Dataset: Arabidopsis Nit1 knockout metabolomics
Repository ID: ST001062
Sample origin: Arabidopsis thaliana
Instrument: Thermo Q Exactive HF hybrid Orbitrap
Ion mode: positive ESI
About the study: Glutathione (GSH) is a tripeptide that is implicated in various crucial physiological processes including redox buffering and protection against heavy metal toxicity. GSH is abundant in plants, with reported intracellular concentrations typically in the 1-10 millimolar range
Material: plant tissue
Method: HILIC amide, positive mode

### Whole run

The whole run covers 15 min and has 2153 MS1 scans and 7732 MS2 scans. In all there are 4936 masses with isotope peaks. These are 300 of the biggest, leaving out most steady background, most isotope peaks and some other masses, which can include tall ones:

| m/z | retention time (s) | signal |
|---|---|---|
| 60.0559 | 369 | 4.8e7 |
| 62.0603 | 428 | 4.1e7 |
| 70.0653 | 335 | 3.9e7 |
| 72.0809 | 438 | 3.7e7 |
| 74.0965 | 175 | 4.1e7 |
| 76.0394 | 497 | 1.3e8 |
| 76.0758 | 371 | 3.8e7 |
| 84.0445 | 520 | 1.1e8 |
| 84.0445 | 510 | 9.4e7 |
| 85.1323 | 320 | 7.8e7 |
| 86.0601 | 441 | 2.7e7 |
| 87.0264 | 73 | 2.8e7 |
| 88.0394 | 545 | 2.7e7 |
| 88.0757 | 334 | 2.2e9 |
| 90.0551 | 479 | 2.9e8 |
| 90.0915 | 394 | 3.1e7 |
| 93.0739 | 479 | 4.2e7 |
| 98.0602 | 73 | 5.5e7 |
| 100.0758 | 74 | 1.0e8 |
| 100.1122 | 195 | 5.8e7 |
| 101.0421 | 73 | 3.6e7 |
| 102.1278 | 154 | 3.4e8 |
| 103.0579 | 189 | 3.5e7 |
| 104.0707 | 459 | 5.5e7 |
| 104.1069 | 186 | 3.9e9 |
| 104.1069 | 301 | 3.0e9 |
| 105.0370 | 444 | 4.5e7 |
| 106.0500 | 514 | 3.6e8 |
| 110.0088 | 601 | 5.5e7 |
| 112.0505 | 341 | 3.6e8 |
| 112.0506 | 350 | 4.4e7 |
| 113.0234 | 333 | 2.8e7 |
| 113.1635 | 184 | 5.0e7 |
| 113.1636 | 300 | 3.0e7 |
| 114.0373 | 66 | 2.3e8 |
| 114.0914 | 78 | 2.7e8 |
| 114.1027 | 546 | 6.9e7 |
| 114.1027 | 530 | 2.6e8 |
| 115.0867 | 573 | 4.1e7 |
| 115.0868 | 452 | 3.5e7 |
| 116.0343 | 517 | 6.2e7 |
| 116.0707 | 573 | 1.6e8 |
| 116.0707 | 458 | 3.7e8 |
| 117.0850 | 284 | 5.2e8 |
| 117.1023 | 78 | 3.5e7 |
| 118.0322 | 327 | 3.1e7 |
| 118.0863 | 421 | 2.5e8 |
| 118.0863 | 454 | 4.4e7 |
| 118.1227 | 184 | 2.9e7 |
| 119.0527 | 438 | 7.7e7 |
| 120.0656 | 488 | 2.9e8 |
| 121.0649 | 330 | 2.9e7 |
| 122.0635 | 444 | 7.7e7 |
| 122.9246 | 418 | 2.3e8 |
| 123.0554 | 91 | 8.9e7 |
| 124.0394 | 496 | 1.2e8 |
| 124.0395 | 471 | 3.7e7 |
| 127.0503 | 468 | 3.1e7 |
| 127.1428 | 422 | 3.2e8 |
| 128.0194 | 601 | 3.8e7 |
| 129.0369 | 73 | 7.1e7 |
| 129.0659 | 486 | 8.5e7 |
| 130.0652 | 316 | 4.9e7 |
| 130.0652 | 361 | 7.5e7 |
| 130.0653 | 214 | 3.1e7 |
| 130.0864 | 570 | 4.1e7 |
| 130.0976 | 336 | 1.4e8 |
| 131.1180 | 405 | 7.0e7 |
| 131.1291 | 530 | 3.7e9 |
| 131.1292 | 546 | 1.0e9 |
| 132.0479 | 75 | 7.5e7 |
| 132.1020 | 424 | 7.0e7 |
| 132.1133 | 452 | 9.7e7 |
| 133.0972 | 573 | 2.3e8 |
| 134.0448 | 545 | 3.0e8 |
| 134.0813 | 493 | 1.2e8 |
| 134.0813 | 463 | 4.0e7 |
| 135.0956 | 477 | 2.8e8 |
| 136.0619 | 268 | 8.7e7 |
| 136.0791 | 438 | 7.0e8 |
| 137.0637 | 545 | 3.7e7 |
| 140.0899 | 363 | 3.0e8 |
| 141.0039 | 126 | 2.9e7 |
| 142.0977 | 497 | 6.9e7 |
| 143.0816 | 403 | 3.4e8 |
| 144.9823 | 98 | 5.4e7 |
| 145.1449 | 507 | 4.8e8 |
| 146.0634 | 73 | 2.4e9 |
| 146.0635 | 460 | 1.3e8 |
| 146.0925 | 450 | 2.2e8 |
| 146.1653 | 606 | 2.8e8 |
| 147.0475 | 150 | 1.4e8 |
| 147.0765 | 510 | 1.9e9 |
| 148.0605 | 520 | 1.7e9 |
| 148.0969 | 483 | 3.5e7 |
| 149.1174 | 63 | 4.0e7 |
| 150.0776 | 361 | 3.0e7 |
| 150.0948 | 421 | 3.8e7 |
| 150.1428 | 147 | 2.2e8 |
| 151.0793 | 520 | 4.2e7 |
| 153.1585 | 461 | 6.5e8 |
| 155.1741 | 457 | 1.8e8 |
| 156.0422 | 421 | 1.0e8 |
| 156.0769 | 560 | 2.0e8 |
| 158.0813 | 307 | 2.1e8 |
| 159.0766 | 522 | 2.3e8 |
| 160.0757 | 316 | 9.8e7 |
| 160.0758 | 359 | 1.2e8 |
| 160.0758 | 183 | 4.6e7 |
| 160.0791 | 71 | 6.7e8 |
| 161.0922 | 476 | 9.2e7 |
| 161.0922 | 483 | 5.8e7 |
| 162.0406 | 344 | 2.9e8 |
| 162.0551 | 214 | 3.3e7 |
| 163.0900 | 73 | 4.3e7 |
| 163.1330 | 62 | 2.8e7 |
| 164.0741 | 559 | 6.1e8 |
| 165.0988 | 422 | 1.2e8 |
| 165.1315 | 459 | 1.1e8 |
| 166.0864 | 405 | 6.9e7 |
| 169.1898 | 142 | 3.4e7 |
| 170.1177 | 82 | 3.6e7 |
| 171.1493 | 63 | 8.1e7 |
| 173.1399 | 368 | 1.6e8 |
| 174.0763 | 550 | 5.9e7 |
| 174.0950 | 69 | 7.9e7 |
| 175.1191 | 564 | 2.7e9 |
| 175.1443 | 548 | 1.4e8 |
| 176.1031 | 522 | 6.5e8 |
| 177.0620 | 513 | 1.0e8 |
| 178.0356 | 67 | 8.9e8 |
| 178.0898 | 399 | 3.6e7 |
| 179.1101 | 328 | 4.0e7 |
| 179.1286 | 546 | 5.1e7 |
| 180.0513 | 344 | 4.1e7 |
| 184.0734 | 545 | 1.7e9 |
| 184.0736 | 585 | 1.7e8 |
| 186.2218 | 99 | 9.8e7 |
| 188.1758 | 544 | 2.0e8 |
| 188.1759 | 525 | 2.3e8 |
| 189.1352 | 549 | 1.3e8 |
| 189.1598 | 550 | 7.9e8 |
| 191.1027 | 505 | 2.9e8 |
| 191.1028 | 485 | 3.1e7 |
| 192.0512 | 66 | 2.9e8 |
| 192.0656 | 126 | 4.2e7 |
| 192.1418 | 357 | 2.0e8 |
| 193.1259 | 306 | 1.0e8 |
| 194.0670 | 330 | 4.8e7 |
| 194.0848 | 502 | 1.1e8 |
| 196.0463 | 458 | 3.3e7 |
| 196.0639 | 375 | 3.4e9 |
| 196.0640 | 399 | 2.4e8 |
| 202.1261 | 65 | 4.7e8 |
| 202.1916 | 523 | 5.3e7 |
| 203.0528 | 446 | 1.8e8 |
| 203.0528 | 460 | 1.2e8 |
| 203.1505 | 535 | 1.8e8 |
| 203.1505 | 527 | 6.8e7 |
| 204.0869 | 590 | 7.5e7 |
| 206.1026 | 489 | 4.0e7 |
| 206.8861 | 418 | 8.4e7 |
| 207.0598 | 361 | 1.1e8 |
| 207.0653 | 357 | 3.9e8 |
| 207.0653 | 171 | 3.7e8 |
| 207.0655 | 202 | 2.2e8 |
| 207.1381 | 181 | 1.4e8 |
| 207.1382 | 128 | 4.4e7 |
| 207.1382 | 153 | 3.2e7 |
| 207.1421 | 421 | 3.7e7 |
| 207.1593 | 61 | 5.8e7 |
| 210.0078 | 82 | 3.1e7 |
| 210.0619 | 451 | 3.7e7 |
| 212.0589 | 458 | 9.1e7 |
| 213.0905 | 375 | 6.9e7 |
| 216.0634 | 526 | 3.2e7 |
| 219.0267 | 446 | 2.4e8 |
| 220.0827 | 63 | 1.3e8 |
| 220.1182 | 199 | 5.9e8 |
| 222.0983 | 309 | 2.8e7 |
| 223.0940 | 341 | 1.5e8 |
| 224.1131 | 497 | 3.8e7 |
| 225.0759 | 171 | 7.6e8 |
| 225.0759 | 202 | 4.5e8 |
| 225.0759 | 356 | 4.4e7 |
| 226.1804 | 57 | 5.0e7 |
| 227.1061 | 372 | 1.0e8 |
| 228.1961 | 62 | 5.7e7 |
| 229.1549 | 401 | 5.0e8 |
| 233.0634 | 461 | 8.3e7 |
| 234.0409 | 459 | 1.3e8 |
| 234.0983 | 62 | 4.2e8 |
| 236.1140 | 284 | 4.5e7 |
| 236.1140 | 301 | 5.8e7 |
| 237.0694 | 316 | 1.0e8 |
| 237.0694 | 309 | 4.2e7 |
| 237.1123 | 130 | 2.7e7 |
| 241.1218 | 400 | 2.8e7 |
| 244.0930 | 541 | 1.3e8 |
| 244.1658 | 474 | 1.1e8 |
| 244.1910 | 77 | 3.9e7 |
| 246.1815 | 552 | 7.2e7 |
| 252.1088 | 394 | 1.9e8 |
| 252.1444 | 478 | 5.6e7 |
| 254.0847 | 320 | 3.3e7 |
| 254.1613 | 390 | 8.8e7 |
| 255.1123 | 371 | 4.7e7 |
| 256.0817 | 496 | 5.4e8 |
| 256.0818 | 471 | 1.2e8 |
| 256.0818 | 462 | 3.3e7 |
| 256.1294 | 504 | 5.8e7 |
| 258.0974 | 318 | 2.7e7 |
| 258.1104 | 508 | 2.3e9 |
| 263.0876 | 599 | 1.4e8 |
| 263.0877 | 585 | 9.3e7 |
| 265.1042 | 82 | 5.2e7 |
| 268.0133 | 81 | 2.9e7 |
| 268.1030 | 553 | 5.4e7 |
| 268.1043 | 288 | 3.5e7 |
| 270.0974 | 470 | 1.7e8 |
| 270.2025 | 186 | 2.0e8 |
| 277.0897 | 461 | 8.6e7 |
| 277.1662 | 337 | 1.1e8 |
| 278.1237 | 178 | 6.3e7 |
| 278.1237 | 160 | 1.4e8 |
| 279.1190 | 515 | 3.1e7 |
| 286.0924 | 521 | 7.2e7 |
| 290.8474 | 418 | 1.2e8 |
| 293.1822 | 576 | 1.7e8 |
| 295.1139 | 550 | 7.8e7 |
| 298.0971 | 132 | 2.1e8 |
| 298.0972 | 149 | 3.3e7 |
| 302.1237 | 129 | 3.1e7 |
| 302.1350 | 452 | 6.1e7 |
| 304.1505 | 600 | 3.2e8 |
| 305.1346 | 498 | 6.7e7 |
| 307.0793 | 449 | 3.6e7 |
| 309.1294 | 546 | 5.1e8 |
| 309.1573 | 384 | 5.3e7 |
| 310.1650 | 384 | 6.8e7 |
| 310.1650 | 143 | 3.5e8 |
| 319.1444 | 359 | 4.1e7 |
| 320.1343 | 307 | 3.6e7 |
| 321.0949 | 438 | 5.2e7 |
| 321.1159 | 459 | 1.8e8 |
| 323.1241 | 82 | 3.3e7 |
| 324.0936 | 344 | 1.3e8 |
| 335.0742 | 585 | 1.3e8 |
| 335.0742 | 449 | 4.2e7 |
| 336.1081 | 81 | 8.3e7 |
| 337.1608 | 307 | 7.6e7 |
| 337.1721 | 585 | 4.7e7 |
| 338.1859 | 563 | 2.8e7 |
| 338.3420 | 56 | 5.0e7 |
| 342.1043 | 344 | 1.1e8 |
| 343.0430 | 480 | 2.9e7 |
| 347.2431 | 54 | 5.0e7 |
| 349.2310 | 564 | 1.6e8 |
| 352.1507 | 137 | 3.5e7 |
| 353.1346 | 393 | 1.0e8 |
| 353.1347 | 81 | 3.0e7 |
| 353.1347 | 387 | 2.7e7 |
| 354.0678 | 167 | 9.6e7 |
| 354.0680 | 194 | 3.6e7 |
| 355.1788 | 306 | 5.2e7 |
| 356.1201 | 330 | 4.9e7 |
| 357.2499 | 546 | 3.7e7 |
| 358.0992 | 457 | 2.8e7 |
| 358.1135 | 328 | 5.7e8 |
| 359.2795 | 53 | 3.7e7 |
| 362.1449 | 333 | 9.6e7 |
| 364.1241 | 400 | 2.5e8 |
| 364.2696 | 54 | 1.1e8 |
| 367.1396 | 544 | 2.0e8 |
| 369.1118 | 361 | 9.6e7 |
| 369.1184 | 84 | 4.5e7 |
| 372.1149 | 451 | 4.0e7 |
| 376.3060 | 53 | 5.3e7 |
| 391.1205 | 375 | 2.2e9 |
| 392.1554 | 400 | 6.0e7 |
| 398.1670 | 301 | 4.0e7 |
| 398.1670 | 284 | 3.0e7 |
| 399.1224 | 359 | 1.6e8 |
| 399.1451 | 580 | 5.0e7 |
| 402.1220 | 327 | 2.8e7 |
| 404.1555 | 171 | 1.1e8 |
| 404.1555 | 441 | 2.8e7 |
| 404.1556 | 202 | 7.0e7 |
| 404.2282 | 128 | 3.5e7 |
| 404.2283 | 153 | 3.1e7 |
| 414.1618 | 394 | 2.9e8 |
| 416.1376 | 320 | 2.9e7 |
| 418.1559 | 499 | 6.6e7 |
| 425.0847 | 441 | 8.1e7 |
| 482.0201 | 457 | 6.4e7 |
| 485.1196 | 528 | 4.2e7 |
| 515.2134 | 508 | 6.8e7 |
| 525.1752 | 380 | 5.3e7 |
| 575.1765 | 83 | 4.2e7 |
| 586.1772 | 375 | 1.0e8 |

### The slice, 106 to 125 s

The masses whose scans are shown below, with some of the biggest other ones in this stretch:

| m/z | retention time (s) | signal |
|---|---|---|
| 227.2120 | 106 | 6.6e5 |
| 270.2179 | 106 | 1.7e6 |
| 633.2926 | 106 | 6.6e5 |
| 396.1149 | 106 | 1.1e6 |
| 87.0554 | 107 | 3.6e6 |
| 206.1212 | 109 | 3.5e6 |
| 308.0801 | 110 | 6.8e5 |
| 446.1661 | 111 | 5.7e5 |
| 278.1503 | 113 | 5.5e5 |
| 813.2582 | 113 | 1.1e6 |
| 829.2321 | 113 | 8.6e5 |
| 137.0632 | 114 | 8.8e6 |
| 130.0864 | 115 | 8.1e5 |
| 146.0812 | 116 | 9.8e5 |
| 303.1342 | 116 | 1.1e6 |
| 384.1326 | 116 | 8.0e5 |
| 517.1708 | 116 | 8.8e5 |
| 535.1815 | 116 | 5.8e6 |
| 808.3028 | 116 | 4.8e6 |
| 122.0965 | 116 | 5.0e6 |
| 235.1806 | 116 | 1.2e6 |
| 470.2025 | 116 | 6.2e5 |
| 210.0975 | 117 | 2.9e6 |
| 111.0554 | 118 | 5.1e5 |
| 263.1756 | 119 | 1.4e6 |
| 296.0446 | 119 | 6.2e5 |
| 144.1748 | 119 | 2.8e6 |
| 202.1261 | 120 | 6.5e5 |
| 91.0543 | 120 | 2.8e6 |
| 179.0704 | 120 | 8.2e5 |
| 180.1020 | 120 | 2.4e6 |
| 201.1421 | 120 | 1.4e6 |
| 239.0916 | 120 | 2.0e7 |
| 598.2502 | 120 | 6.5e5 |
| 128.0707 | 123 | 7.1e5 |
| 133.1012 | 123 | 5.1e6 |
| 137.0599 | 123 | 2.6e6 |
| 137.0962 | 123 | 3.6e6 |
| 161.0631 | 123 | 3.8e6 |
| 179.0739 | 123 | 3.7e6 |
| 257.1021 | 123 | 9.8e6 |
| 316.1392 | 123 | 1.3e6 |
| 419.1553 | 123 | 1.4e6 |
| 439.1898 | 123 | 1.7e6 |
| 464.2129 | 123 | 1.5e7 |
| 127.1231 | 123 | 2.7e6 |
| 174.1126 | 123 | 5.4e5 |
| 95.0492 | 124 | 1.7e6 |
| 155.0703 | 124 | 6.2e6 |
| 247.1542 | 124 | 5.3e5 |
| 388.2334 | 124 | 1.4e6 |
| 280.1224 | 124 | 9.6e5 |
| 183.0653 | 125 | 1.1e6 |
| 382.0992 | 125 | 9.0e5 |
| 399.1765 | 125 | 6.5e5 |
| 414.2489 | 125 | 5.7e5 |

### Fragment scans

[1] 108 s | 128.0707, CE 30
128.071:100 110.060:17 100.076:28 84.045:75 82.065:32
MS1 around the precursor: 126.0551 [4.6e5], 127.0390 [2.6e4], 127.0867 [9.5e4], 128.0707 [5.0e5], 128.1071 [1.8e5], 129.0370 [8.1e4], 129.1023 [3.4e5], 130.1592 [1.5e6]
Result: The ion is C6H10NO2+. Estimated probability 1.00.
Fragment ions: 82.065 C5H8N+ (loss of CH2O2); 84.045 C4H6NO+ (loss of C2H4O); 100.076 C5H10NO+ (loss of CO); 110.060 C6H8NO+ (loss of H2O); 128.071 C6H10NO2+ precursor
Ranked candidates: 0.18 4-amino-5-oxohexanoic acid, CC(=O)C(N)CCC(=O)O as [M+H-H2O]+; 0.08 Allysine, NC(CCCC=O)C(=O)O as [M+H-H2O]+; 0.04 5-acetylpyrrolidin-2-one, CC(=O)C1CCC(=O)N1 as [M+H]+; 0.03 5-oxo-norleucine, CC(=O)CCC(N)C(=O)O as [M+H-H2O]+; 0.67 not listed

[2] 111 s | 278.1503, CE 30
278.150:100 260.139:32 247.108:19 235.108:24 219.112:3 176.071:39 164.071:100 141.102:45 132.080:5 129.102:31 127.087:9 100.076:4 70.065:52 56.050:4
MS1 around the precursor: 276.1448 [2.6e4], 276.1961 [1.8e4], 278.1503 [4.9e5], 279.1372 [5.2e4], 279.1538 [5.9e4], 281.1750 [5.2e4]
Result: Likely formula C14H19N3O3 ([M+H]+, ion C14H20N3O3+). Estimated probability 0.92.
Fragment ions: 56.050 C3H6N+; 70.065 C4H8N+; 127.087 C6H11N2O+ (loss of C8H9NO2); 129.102 C6H13N2O+ (loss of C8H7NO2); 132.080 C9H10N+ (loss of C5H10N2O3); 141.102 C7H13N2O+ (loss of C7H7NO2); 164.071 C9H10NO2+ (loss of C5H10N2O); 176.071 C10H10NO2+ (loss of C4H10N2O); 235.108 C12H15N2O3+ (loss of C2H5N); 247.108 C13H15N2O3+ (loss of CH5N); 260.139 C14H18N3O2+ (loss of H2O); 278.150 C14H20N3O3+ precursor

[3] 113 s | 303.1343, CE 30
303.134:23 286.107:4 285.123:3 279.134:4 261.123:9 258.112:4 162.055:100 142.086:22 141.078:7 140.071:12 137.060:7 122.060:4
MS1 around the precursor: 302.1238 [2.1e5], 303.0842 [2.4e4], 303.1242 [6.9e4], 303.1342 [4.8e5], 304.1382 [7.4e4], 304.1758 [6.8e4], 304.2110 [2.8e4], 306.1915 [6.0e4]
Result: Likely formula C16H18N2O4 ([M+H]+, ion C16H19N2O4+). Estimated probability 0.85.
Fragment ions: 122.060 C7H8NO+ (loss of C9H11NO3); 137.060 C8H9O2+ (loss of C8H10N2O2); 140.071 C7H10NO2+ (loss of C9H9NO2); 142.086 C7H12NO2+ (loss of C9H7NO2); 162.055 C9H8NO2+ (loss of C7H11NO2); 261.123 C14H17N2O3+ (loss of C2H2O); 286.107 C16H16NO4+ (loss of NH3); 303.134 C16H19N2O4+ precursor

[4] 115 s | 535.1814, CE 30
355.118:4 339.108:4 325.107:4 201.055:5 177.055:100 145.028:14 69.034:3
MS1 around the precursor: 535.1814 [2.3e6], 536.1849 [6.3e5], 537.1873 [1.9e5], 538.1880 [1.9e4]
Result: The ion is C26H31O12+. Estimated probability 0.99.
Fragment ions: 145.028 C9H5O2+; 177.055 C10H9O3+; 201.055 C12H9O3+; 325.107 C19H17O5+; 339.108 C16H19O8+ (loss of C10H12O4)

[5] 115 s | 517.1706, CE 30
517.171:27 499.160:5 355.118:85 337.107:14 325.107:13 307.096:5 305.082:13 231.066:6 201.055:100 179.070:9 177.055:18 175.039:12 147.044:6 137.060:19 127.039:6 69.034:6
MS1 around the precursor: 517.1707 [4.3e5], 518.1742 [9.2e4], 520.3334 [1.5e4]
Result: The ion is C26H29O11+. Estimated probability 1.00.
Fragment ions: 69.034 C4H5O+; 127.039 C6H7O3+; 137.060 C8H9O2+; 147.044 C9H7O2+; 175.039 C10H7O3+; 177.055 C10H9O3+; 179.070 C10H11O3+; 201.055 C12H9O3+; 231.066 C13H11O4+; 305.082 C19H13O4+; 307.096 C19H15O4+; 325.107 C19H17O5+ (loss of C7H12O6); 337.107 C20H17O5+ (loss of C6H12O6); 355.118 C20H19O6+ (loss of C6H10O5); 499.160 C26H27O10+ (loss of H2O); 517.171 C26H29O11+ precursor

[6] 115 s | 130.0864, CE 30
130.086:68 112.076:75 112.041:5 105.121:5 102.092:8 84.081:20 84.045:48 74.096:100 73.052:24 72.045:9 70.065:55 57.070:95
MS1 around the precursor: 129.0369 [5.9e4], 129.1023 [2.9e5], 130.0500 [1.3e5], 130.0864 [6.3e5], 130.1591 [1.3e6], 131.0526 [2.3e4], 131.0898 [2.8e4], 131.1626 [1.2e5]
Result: The ion is C6H12NO2+. Estimated probability 0.99.
Fragment ions: 57.070 C4H9+ (loss of C2H3NO2); 70.065 C4H8N+ (loss of C2H4O2); 72.045 C3H6NO+ (loss of C3H6O); 74.096 C4H12N+ (loss of C2O2); 84.045 C4H6NO+ (loss of C2H6O); 84.081 C5H10N+ (loss of CH2O2); 102.092 C5H12NO+ (loss of CO); 112.076 C6H10NO+ (loss of H2O); 130.086 C6H12NO2+ precursor

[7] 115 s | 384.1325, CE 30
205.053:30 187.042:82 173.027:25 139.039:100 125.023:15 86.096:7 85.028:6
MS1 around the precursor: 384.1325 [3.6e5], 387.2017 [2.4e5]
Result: Likely formula C14H22O9S ([M+NH4]+, ion C14H26NO9S+). Estimated probability 0.84.
Fragment ions: 85.028 C4H5O2+; 125.023 C6H5O3+; 139.039 C7H7O3+; 173.027 C7H9O3S+; 187.042 C8H11O3S+ (loss of C6H15NO6); 205.053 C8H13O4S+ (loss of C6H13NO5)

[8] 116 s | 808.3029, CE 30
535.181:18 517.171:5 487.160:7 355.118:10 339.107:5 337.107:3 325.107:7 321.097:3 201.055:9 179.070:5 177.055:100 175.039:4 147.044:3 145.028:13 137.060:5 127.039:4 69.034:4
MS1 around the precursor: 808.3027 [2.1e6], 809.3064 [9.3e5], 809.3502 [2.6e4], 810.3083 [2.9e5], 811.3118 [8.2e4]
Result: Likely formula C38H46O18 ([M+NH4]+, ion C38H50NO18+). Estimated probability 0.96.
Fragment ions: 137.060 C8H9O2+; 145.028 C9H5O2+; 177.055 C10H9O3+; 179.070 C10H11O3+; 201.055 C12H9O3+; 325.107 C19H17O5+; 339.107 C16H19O8+; 355.118 C20H19O6+; 487.160 C25H27O10+; 517.171 C26H29O11+; 535.181 C26H31O12+

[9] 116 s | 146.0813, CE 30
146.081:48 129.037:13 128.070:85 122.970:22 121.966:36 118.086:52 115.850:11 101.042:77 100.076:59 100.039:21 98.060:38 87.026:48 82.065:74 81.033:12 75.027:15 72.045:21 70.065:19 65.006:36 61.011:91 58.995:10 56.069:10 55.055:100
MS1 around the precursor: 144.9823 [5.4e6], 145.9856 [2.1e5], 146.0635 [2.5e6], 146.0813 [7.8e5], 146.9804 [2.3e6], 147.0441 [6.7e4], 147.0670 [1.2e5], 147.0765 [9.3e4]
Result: [M+H]+ of C6H11NO3; a weak lead is N-Isobutyrylglycine, CC(C)C(=O)NCC(=O)O or something close to it. Estimated probability 0.62. The spectrum may be mixed.
Fragment ions: 55.055 C4H7+ (loss of C2H5NO3); 70.065 C4H8N+ (loss of C2H4O3); 72.045 C3H6NO+ (loss of C3H6O2); 81.033 C5H5O+; 82.065 C5H8N+ (loss of CH2O2 + H2O); 98.060 C5H8NO+ (loss of CH4O2); 100.039 C4H6NO2+ (loss of C2H6O); 100.076 C5H10NO+ (loss of CH2O2); 118.086 C5H12NO2+ (loss of CO); 128.070 C6H10NO2+ (loss of H2O); 146.081 C6H12NO3+ precursor
Ranked candidates for C6H11NO3 [M+H]+: 0.20 N-Isobutyrylglycine, CC(C)C(=O)NCC(=O)O; 0.04 O=C(O)C1CCC(O)CN1; 0.76 not listed

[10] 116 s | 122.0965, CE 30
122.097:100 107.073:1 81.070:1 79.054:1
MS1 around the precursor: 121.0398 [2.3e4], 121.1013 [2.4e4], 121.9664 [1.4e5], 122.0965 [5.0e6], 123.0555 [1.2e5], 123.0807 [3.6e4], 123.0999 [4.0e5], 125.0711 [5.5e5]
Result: The ion is C8H12N+. Estimated probability 1.00.
Fragment ions: 79.054 C6H7+ (loss of C2H5N); 81.070 C6H9+ (loss of C2H3N); 107.073 C7H9N+•; 122.097 C8H12N+ precursor

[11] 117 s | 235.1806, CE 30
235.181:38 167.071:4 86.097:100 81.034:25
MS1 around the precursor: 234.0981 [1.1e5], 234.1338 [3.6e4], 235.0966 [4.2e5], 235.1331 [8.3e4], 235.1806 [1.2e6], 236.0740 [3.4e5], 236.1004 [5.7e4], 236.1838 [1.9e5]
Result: Likely formula C14H22N2O ([M+H]+, ion C14H23N2O+). Estimated probability 0.82.
Fragment ions: 81.034 C5H5O+ (loss of C9H18N2); 86.097 C5H12N+ (loss of C9H11NO); 235.181 C14H23N2O+ precursor

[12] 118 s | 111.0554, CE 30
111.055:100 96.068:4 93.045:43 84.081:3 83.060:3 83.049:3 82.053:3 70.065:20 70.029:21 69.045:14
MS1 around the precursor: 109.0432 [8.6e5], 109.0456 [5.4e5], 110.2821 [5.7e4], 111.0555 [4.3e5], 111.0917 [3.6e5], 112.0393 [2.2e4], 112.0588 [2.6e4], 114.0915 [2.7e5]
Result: The ion is C5H7N2O+. Estimated probability 1.00.
Fragment ions: 69.045 C3H5N2+ (loss of C2H2O); 70.029 C3H4NO+ (loss of C2H3N); 83.060 C4H7N2+ (loss of CO); 93.045 C5H5N2+ (loss of H2O); 111.055 C5H7N2O+ precursor

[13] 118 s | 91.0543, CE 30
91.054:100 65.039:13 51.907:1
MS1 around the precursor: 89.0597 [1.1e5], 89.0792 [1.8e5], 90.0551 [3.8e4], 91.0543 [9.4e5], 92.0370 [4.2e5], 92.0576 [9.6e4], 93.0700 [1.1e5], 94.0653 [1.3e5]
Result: The ion is C7H7+. This scan alone may not settle the call. Estimated probability 0.93.
Fragment ions: 65.039 C5H5+ (loss of C2H2); 91.054 C7H7+ precursor

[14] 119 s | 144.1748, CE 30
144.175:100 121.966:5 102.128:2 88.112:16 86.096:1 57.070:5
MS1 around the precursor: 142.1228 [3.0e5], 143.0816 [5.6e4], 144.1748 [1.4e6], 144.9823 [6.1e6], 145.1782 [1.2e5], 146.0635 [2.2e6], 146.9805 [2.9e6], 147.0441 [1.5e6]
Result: The ion is C9H22N+. Estimated probability 1.00. Class: Organonitrogen compounds.
Fragment ions: 57.070 C4H9+ (loss of C5H13N); 86.096 C5H12N+ (loss of C4H10); 88.112 C5H14N+ (loss of C4H8); 102.128 C6H16N+ (loss of C3H6); 144.175 C9H22N+ precursor

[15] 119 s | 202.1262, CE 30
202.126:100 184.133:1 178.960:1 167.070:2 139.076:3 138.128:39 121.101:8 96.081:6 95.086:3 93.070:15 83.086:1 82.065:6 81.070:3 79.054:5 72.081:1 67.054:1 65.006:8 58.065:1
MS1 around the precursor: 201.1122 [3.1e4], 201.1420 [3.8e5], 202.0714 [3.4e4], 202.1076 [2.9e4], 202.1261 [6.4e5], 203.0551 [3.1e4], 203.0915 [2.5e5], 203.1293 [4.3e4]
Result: Level 3: C10H19NOS | [M+H]+ | 9-methanesulfinylnonanenitrile or isomer | CS(=O)CCCCCCCCC#N.
Fragment ions: 79.054 C6H7+; 81.070 C6H9+ (loss of C4H11NOS); 82.065 C5H8N+ (loss of C5H12OS); 93.070 C7H9+; 95.086 C7H11+ (loss of C3H9NOS); 96.081 C6H10N+ (loss of C4H10OS); 121.101 C9H13+; 138.128 C9H16N+ (loss of CH4OS); 202.126 C10H20NOS+ precursor

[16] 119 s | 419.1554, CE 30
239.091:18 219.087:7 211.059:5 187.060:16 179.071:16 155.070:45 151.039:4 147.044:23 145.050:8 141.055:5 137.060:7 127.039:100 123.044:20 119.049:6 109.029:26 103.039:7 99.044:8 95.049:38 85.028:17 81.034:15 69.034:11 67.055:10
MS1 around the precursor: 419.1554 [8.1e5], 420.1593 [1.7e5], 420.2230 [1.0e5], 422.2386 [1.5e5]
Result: Likely formula C18H26O11 ([M+H]+, ion C18H27O11+). Estimated probability 0.88.
Fragment ions: 67.055 C5H7+; 69.034 C4H5O+; 81.034 C5H5O+; 85.028 C4H5O2+; 95.049 C6H7O+; 99.044 C5H7O2+; 103.039 C4H7O3+; 109.029 C6H5O2+; 119.049 C8H7O+; 123.044 C7H7O2+; 127.039 C6H7O3+; 137.060 C8H9O2+; 141.055 C7H9O3+; 145.050 C6H9O4+; 147.044 C9H7O2+; 151.039 C8H7O3+; 155.070 C8H11O3+; 179.071 C10H11O3+; 187.060 C8H11O5+; 211.059 C10H11O5+; 219.087 C9H15O6+; 239.091 C12H15O5+ (loss of C6H12O6)

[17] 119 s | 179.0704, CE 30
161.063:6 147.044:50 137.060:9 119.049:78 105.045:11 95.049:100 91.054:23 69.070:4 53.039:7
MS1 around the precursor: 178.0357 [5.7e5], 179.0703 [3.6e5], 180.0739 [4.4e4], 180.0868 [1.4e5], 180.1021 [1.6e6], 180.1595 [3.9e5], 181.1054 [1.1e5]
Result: The ion is C10H11O3+. Estimated probability 1.00.
Fragment ions: 53.039 C4H5+ (loss of C6H6O3); 91.054 C7H7+ (loss of C3H4O3); 95.049 C6H7O+ (loss of C4H4O2); 119.049 C8H7O+ (loss of C2H4O2); 137.060 C8H9O2+ (loss of C2H2O); 147.044 C9H7O2+ (loss of CH4O)

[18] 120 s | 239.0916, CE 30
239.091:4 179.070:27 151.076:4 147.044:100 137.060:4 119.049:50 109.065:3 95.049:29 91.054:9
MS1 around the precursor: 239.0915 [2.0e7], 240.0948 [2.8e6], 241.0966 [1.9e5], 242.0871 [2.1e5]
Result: The ion is C12H15O5+. Estimated probability 1.00.
Fragment ions: 91.054 C7H7+ (loss of C5H8O5); 95.049 C6H7O+ (loss of C6H8O4); 119.049 C8H7O+ (loss of C4H8O4); 147.044 C9H7O2+ (loss of C3H8O3); 179.070 C10H11O3+ (loss of C2H4O2); 239.091 C12H15O5+ precursor

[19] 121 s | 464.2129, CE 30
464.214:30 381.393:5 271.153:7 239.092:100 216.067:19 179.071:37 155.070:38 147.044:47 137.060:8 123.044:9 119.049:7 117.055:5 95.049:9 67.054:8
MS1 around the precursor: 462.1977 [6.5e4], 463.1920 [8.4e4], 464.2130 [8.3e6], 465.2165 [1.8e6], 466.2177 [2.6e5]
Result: Tentative composition C20H34NO11+. Estimated probability 0.66.
Fragment ions: 67.054 C5H7+; 95.049 C6H7O+; 117.055 C5H9O3+; 119.049 C8H7O+; 123.044 C7H7O2+; 137.060 C8H9O2+; 147.044 C9H7O2+; 155.070 C8H11O3+; 179.071 C10H11O3+; 216.067 C12H10NO3+; 239.092 C12H15O5+; 464.214 C20H34NO11+ precursor

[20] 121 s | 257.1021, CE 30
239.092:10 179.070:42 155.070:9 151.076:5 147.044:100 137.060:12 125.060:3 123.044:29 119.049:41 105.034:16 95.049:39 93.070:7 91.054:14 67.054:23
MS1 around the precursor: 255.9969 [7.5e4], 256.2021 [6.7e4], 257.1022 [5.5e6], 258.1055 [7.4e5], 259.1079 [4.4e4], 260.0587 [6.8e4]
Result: Likely formula C12H16O6 ([M+H]+, ion C12H17O6+). Estimated probability 0.91.
Fragment ions: 67.054 C5H7+ (loss of C7H10O6); 91.054 C7H7+ (loss of C5H10O6); 93.070 C7H9+ (loss of C5H8O6); 95.049 C6H7O+ (loss of C6H10O5); 105.034 C7H5O+ (loss of C5H12O5); 119.049 C8H7O+ (loss of C4H10O5); 123.044 C7H7O2+ (loss of C5H10O4); 137.060 C8H9O2+ (loss of C4H8O4); 147.044 C9H7O2+; 151.076 C9H11O2+ (loss of C3H6O4); 155.070 C8H11O3+ (loss of C4H6O3); 179.070 C10H11O3+ (loss of C2H6O3); 239.092 C12H15O5+ (loss of H2O)

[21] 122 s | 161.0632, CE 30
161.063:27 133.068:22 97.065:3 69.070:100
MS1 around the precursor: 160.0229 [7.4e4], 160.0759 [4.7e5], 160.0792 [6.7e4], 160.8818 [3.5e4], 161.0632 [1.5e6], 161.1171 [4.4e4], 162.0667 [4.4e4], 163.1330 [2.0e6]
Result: Tentative composition C7H13O2S+. Estimated probability 0.67.
Fragment ions: 69.070 C5H9+ (loss of C2H4O2S); 133.068 C6H13OS+ (loss of CO); 161.063 C7H13O2S+ precursor

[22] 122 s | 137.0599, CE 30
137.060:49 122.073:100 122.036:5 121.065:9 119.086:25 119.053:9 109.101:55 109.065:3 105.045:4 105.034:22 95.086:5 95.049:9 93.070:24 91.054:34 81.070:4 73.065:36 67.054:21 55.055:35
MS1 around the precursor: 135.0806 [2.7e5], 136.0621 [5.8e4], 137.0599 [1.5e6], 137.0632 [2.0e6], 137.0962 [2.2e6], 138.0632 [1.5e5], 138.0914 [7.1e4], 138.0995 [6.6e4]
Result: Likely formula C8H8O2 ([M+H]+, ion C8H9O2+). The spectrum may be mixed.

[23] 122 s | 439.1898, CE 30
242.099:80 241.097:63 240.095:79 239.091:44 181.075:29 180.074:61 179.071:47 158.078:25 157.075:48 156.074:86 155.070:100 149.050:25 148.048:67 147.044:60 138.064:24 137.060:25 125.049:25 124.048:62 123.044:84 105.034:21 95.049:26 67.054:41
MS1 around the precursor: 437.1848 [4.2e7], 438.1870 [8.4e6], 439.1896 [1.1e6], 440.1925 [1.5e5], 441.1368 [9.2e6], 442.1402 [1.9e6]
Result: By mass alone: 155.070 C8H11O3+, 123.044 C7H7O2+, 95.049 C6H7O+, 67.054 C5H7+. No confident formula. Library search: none.

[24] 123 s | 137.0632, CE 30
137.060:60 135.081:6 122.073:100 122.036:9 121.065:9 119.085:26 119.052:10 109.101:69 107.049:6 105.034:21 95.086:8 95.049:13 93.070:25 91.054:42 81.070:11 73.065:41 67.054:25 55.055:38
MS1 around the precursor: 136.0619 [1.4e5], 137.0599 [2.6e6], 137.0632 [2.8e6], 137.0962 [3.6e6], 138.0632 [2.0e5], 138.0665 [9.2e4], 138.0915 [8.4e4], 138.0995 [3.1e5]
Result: By mass alone: 73.065 C4H9O+. No confident formula. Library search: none. The spectrum may be mixed.

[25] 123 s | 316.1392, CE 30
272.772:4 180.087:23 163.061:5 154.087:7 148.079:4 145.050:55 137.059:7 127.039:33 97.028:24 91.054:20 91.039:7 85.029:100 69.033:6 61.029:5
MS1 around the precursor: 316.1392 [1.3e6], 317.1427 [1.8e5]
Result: The ion is C14H22NO7+. Estimated probability 1.00. Class: Organooxygen compounds.
Fragment ions: 61.029 C2H5O2+; 69.033 C4H5O+; 85.029 C4H5O2+; 91.039 C3H7O3+; 91.054 C7H7+; 97.028 C5H5O2+; 127.039 C6H7O3+ (loss of C8H15NO4); 137.059 C8H9O2+ (loss of C6H13NO5); 145.050 C6H9O4+ (loss of C8H13NO3); 154.087 C8H12NO2+ (loss of C6H10O5); 163.061 C6H11O5+ (loss of C8H11NO2); 180.087 C6H14NO5+ (loss of C8H8O2)

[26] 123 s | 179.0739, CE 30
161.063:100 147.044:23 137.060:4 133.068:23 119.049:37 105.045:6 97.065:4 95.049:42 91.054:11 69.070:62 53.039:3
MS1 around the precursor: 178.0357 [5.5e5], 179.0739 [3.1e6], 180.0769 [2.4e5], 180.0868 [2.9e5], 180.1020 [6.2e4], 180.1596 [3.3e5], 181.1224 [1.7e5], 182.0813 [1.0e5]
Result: The ion is C7H15O3S+. Estimated probability 0.91.
Fragment ions: 69.070 C5H9+ (loss of C2H6O3S); 91.054 C7H7+; 95.049 C6H7O+; 97.065 C6H9O+; 133.068 C6H13OS+ (loss of CH2O2); 161.063 C7H13O2S+ (loss of H2O)

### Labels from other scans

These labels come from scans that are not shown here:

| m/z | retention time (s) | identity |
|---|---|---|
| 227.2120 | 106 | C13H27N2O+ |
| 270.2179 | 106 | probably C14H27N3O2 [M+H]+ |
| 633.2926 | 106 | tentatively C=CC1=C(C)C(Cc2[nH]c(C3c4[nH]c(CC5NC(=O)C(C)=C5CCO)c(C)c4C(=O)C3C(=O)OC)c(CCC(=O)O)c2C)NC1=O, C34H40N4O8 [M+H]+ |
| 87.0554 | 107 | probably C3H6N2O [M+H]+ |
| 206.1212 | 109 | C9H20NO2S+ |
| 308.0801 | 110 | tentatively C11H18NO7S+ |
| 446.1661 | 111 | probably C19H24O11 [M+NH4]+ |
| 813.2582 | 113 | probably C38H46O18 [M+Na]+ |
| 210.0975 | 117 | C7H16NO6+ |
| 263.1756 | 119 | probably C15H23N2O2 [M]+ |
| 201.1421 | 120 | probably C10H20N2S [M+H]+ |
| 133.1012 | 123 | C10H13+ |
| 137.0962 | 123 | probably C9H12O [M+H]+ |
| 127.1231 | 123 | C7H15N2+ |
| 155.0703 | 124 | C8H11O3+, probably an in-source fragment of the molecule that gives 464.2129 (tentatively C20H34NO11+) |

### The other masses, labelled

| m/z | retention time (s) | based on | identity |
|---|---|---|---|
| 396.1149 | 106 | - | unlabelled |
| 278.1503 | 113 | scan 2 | probably C14H19N3O3 [M+H]+ |
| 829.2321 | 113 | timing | probably [M+K]+ of the molecule that gives 813.2582 (C38H46O18) |
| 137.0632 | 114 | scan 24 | unlabelled |
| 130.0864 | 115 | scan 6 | C6H12NO2+ |
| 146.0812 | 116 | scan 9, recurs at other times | tentatively N-Isobutyrylglycine or an isomer, C6H11NO3 [M+H]+ (the spectrum may be mixed) (perhaps background, or a peak's tail) |
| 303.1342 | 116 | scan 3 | probably C16H18N2O4 [M+H]+ |
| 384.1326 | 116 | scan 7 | probably C14H22O9S [M+NH4]+ |
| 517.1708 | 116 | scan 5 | C26H29O11+ |
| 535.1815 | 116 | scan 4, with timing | C26H31O12+, probably an in-source fragment of the molecule that gives 808.3028 (C38H46O18) |
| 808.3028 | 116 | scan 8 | probably C38H46O18 [M+NH4]+ |
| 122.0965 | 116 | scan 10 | C8H12N+ |
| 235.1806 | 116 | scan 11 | probably C14H22N2O [M+H]+ |
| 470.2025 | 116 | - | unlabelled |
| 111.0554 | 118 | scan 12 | C5H7N2O+ |
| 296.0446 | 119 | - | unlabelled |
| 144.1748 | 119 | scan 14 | C9H22N+ |
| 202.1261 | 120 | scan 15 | tentatively 9-methanesulfinylnonanenitrile or an isomer, C10H19NOS [M+H]+ |
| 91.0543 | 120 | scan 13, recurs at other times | probably C7H7+ (perhaps background, or a peak's tail) |
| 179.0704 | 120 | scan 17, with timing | C10H11O3+, probably an in-source fragment of the molecule that gives 239.0916 (C12H15O5+) |
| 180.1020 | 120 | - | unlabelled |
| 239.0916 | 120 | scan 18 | C12H15O5+ |
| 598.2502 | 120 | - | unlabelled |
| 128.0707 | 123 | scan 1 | C6H10NO2+ |
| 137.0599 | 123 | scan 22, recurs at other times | probably C8H8O2 [M+H]+ (the spectrum may be mixed) (perhaps background, or a peak's tail) |
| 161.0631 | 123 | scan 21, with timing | C7H13O2S+, probably an in-source fragment of the molecule that gives 179.0739 (C7H15O3S+) |
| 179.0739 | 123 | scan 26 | C7H15O3S+ |
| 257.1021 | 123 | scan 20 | probably C12H16O6 [M+H]+ |
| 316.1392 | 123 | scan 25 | C14H22NO7+ |
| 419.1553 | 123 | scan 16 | probably C18H26O11 [M+H]+ |
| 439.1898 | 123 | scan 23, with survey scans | probably an isotope peak of 436.1816 |
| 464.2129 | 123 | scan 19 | tentatively C20H34NO11+ |
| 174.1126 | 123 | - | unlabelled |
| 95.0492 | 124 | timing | probably an in-source fragment of the molecule that gives 257.1021 (C12H16O6) |
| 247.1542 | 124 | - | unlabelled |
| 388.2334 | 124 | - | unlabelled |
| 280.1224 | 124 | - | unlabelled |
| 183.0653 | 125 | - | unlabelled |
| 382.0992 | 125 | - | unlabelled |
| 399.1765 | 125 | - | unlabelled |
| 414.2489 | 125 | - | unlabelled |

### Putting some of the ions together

- At 113 s, 2 masses probably come from one molecule, C38H46O18: 813.2582 [M+Na]+ and 829.2321 [M+K]+.
- At 116 s, 2 masses probably come from one molecule, C38H46O18: 808.3028 [M+NH4]+ and 535.1815 fragment.
- At 123 s, 2 masses probably come from one molecule, C12H16O6: 257.1021 [M+H]+ and 95.0492 fragment.